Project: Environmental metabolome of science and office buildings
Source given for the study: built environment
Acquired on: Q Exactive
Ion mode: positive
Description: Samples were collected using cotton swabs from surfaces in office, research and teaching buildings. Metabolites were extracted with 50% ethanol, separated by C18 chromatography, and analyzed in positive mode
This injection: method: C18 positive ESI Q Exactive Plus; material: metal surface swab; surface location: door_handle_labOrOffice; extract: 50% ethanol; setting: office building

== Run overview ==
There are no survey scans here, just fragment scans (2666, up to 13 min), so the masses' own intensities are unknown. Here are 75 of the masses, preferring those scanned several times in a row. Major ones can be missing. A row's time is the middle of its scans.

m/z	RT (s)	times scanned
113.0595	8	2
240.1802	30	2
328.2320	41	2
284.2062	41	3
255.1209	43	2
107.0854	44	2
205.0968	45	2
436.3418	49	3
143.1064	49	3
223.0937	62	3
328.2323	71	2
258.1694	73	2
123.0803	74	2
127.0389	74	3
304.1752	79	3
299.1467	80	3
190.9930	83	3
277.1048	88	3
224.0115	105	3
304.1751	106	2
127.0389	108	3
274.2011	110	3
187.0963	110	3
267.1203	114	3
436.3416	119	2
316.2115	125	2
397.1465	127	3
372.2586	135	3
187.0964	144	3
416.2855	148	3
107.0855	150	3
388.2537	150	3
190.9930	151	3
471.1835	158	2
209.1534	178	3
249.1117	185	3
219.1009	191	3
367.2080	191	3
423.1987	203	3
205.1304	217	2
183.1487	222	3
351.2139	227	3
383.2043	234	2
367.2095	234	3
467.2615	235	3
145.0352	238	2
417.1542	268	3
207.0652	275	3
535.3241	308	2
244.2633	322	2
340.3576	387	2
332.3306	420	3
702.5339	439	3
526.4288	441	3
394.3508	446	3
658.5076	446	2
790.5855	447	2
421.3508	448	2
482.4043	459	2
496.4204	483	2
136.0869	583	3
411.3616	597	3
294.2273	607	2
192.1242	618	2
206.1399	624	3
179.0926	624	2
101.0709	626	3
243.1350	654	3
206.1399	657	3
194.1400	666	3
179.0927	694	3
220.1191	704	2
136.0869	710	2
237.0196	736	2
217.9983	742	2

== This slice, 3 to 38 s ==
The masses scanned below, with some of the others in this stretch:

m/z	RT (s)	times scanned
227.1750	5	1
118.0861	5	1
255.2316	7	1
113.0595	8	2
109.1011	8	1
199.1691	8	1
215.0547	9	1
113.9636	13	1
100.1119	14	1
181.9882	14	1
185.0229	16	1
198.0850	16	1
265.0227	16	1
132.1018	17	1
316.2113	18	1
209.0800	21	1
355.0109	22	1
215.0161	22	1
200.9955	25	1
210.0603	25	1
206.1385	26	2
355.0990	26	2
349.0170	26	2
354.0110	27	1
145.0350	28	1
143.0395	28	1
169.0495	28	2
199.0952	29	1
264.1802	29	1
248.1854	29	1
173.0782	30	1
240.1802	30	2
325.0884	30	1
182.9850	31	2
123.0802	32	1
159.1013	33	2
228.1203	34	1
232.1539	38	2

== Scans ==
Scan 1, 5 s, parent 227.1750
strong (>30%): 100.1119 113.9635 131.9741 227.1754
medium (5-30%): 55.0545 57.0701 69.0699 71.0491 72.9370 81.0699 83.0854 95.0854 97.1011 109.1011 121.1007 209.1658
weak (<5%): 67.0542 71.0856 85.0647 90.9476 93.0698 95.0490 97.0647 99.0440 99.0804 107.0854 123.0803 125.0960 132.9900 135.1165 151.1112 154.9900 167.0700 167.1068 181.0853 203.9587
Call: Best ion formula, uncertain: C12H23N2O2+. This spectrum alone may not be enough to confirm it.

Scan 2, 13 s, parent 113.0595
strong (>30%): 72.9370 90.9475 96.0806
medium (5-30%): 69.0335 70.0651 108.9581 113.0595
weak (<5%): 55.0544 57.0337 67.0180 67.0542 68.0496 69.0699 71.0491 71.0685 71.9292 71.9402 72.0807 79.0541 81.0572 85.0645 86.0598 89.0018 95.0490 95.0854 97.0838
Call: Fragments with one fitting formula: 69.0335 C4H5O+.

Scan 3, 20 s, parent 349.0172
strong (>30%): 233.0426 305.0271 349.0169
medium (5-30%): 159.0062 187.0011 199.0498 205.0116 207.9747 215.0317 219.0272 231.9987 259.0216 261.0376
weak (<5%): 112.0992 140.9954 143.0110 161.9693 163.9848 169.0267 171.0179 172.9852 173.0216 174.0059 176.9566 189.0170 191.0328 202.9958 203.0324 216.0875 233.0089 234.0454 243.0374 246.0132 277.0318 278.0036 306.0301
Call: Precursor loses CO2 to 305.0271. Tentative formulas, best first: C9H10N4O9P+, score 0.11.

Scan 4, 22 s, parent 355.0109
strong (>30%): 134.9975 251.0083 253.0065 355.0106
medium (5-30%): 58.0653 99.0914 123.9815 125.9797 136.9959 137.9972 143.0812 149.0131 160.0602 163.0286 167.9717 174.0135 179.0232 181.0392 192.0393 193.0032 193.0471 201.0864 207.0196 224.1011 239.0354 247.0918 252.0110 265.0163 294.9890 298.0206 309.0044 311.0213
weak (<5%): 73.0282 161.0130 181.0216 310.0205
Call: Precursor loses CO2 to 311.0213, CH2O2 to 309.0044, C2H4O2 to 294.9890. Fragments with one fitting formula: 143.0812 C6H11N2O2+, 99.0914 C5H11N2+, 73.0282 C3H5O2+, 58.0653 C3H8N+.

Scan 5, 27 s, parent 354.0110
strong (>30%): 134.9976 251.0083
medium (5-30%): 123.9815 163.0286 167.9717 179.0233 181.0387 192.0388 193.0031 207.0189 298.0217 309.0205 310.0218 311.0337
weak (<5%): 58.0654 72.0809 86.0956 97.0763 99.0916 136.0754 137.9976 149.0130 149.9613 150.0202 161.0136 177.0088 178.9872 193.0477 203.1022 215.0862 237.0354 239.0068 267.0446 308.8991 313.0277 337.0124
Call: Probably not a sample metabolite as such: iron adduct ion, FeC9H16NO10+. Estimated probability 0.65.

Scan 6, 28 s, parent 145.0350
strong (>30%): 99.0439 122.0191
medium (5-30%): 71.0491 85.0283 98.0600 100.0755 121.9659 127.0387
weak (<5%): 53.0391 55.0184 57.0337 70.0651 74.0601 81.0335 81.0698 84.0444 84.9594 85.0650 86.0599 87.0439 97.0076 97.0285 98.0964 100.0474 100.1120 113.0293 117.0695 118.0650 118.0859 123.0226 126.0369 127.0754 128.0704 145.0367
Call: Fragments with one fitting formula: 99.0439 C5H7O2+, 85.0283 C4H5O2+, 71.0491 C4H7O+.

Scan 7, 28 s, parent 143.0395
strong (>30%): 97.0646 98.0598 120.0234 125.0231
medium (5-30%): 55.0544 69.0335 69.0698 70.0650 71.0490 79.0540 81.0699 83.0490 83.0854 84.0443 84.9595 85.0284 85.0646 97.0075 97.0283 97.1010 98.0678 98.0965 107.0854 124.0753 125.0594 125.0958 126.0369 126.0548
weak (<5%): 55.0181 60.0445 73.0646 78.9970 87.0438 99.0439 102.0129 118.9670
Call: Fragments with one fitting formula: 98.0598 C5H8NO+, 97.0646 C6H9O+, 84.0443 C4H6NO+, 83.0490 C5H7O+, 81.0699 C6H9+, 79.0540 C6H7+, 71.0490 C4H7O+, 70.0650 C4H8N+, 69.0698 C5H9+, 69.0335 C4H5O+.

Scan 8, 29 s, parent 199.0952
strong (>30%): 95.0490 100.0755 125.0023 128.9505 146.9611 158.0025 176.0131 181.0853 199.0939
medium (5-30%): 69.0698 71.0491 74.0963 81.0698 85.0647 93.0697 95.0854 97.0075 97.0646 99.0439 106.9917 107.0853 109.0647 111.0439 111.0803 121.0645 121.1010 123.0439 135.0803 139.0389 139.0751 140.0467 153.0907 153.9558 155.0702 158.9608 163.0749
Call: Precursor loses H2O to 181.0853, CH2O2 to 153.0907, C2H4O2 to 139.0751, CH2O2 + H2O to 135.0803. Fragments with one fitting formula: 155.0702 C8H11O3+, 139.0389 C7H7O3+, 135.0803 C9H11O+, 123.0439 C7H7O2+, 121.1010 C9H13+, 121.0645 C8H9O+, 111.0803 C7H11O+, 111.0439 C6H7O2+, 109.0647 C7H9O+, 107.0853 C8H11+, 99.0439 C5H7O2+, 97.0646 C6H9O+, 95.0854 C7H11+, 95.0490 C6H7O+, 93.0697 C7H9+, 85.0647 C5H9O+, 81.0698 C6H9+, 71.0491 C4H7O+, 69.0698 C5H9+.

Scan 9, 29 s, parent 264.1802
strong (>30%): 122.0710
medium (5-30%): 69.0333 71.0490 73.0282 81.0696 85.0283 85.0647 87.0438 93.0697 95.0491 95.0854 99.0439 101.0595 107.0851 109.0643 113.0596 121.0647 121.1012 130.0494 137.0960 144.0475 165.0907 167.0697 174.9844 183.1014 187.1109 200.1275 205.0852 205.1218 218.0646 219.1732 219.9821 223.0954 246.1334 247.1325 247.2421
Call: Best ion formula, uncertain: C12H26NO5+. A better scan would help confirm this. Much of the strong signal is not assigned to this ion.

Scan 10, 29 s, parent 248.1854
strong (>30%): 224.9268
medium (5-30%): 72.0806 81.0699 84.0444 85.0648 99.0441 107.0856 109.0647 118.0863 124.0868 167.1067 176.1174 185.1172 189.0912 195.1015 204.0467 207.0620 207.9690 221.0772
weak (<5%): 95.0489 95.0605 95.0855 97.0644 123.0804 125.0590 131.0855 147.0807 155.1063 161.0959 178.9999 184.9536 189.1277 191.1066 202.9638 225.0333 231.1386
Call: Best ion formula, uncertain: C12H26NO4+. Much of the strong signal is not assigned to this ion.

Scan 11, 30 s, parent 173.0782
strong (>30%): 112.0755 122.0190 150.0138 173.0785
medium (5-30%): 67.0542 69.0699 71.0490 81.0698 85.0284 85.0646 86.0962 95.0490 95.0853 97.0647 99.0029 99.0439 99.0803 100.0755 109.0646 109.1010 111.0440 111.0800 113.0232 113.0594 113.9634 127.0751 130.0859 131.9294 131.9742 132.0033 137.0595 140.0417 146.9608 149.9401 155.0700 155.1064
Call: The ion is C6H14NaO4+. This ion alone may not settle the call. Much of the strong signal is not assigned to this ion.

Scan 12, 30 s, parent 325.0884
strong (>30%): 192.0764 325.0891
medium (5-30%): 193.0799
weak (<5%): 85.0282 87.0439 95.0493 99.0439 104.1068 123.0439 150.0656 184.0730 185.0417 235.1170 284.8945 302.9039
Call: Ion C13H18NaO8+, likely [M+Na]+ of C13H18O8; structure open. Estimated probability 0.85.
Possible structures for C13H18O8 [M+Na]+ (probability):
  salirepin, OCc1cc(O)ccc1OC1OC(CO)C(O)C(O)C1O 0.11
  Methoxybenzenediol + O-Hex, COc1cc(O)ccc1OC1OC(CO)C(O)C(O)C1O 0.10
  Tachioside, COc1cc(OC2OC(CO)C(O)C(O)C2O)ccc1O 0.05
  COc1cc(O)cc(OC2OC(CO)C(O)C(O)C2O)c1 0.04
  not listed 0.70

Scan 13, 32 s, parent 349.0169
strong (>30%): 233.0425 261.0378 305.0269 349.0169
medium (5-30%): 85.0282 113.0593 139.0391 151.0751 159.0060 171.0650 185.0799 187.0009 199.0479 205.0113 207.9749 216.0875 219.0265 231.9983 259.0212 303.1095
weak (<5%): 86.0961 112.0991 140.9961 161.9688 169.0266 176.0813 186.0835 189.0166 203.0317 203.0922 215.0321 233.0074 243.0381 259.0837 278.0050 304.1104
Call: Precursor loses CO2 to 305.0269. Fragments with one fitting formula: 139.0391 C7H7O3+, 86.0961 C5H12N+, 85.0282 C4H5O2+.

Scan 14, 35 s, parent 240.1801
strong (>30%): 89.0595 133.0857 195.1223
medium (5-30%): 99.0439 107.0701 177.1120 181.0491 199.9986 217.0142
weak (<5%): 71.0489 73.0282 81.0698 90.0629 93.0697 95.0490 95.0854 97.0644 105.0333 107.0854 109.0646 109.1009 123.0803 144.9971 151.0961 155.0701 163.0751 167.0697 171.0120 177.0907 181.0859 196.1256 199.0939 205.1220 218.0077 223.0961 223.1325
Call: Likely 3,6,9,12-Tetraoxatetradecan-1-ol, CCOCCOCCOCCOCCO (C10H22O5, [M+NH4]+). Estimated probability 0.70. Likely class: Organooxygen compounds.
Possible structures for C10H22O5 [M+NH4]+ (probability):
  3,6,9,12-Tetraoxatetradecan-1-ol, CCOCCOCCOCCOCCO 0.70
  not listed 0.30
Annotated peaks:
  89.0595: C4H9O2+
  95.0490: C6H7O+
  99.0439: C5H7O2+
  107.0701: C4H11O3+ (*OCCOCCO)
  151.0961: C6H15O4+ (*OCCOCCOCCO)
  177.1120: C8H17O4+
  195.1223: C8H19O5+ loss of C2H7N

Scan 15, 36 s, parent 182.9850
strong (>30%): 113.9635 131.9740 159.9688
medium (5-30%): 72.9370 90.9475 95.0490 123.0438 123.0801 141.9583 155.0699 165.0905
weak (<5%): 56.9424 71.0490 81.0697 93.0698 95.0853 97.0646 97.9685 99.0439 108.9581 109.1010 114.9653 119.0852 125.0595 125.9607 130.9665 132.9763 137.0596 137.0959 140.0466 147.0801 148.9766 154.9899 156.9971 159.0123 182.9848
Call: Probably not a sample metabolite as such: iron adduct ion, FeC5H7N2O2+. A better scan would help confirm this. Estimated probability 0.86.

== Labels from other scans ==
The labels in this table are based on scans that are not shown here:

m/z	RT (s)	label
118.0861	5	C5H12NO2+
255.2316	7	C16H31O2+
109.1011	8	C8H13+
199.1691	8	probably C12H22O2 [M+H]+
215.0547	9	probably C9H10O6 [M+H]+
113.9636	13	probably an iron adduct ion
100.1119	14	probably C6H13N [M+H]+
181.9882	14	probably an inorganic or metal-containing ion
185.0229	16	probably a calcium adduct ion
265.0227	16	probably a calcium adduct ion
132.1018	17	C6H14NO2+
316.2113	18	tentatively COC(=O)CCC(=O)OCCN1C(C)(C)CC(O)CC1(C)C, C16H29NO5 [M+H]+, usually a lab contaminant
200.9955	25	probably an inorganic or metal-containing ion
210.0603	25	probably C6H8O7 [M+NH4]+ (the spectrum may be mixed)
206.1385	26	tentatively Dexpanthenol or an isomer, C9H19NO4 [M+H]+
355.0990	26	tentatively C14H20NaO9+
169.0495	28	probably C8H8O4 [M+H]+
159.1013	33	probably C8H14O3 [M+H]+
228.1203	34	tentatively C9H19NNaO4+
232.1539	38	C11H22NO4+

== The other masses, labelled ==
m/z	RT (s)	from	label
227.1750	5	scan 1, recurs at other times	tentatively C12H23N2O2+ (perhaps background, or a peak's tail)
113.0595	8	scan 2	no label
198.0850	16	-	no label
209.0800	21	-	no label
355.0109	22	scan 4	no label
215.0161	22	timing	probably [M+Na]+ of the molecule that gives 210.0603 (C6H8O7)
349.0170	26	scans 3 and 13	no label
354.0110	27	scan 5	probably an iron adduct ion
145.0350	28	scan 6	no label
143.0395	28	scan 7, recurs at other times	no label (perhaps background, or a peak's tail)
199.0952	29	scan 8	no label
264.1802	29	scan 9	tentatively C12H26NO5+ (the spectrum may be mixed)
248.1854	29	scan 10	tentatively C12H26NO4+ (the spectrum may be mixed)
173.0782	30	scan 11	probably C6H14NaO4+ (the spectrum may be mixed)
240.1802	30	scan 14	likely 3,6,9,12-Tetraoxatetradecan-1-ol, C10H22O5 [M+NH4]+, usually a lab contaminant
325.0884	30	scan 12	probably C13H18O8 [M+Na]+
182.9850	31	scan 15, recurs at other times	probably an iron adduct ion (perhaps background, or a peak's tail)
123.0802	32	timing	probably [M+H-2H2O]+ of the molecule that gives 159.1013 (C8H14O3)

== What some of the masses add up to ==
- At 25 s, 2 masses probably come from one molecule, C6H8O7: 210.0603 [M+NH4]+ and 215.0161 [M+Na]+.
- At 33 s, 2 masses probably come from one molecule, C8H14O3: 159.1013 [M+H]+ and 123.0802 [M+H-2H2O]+.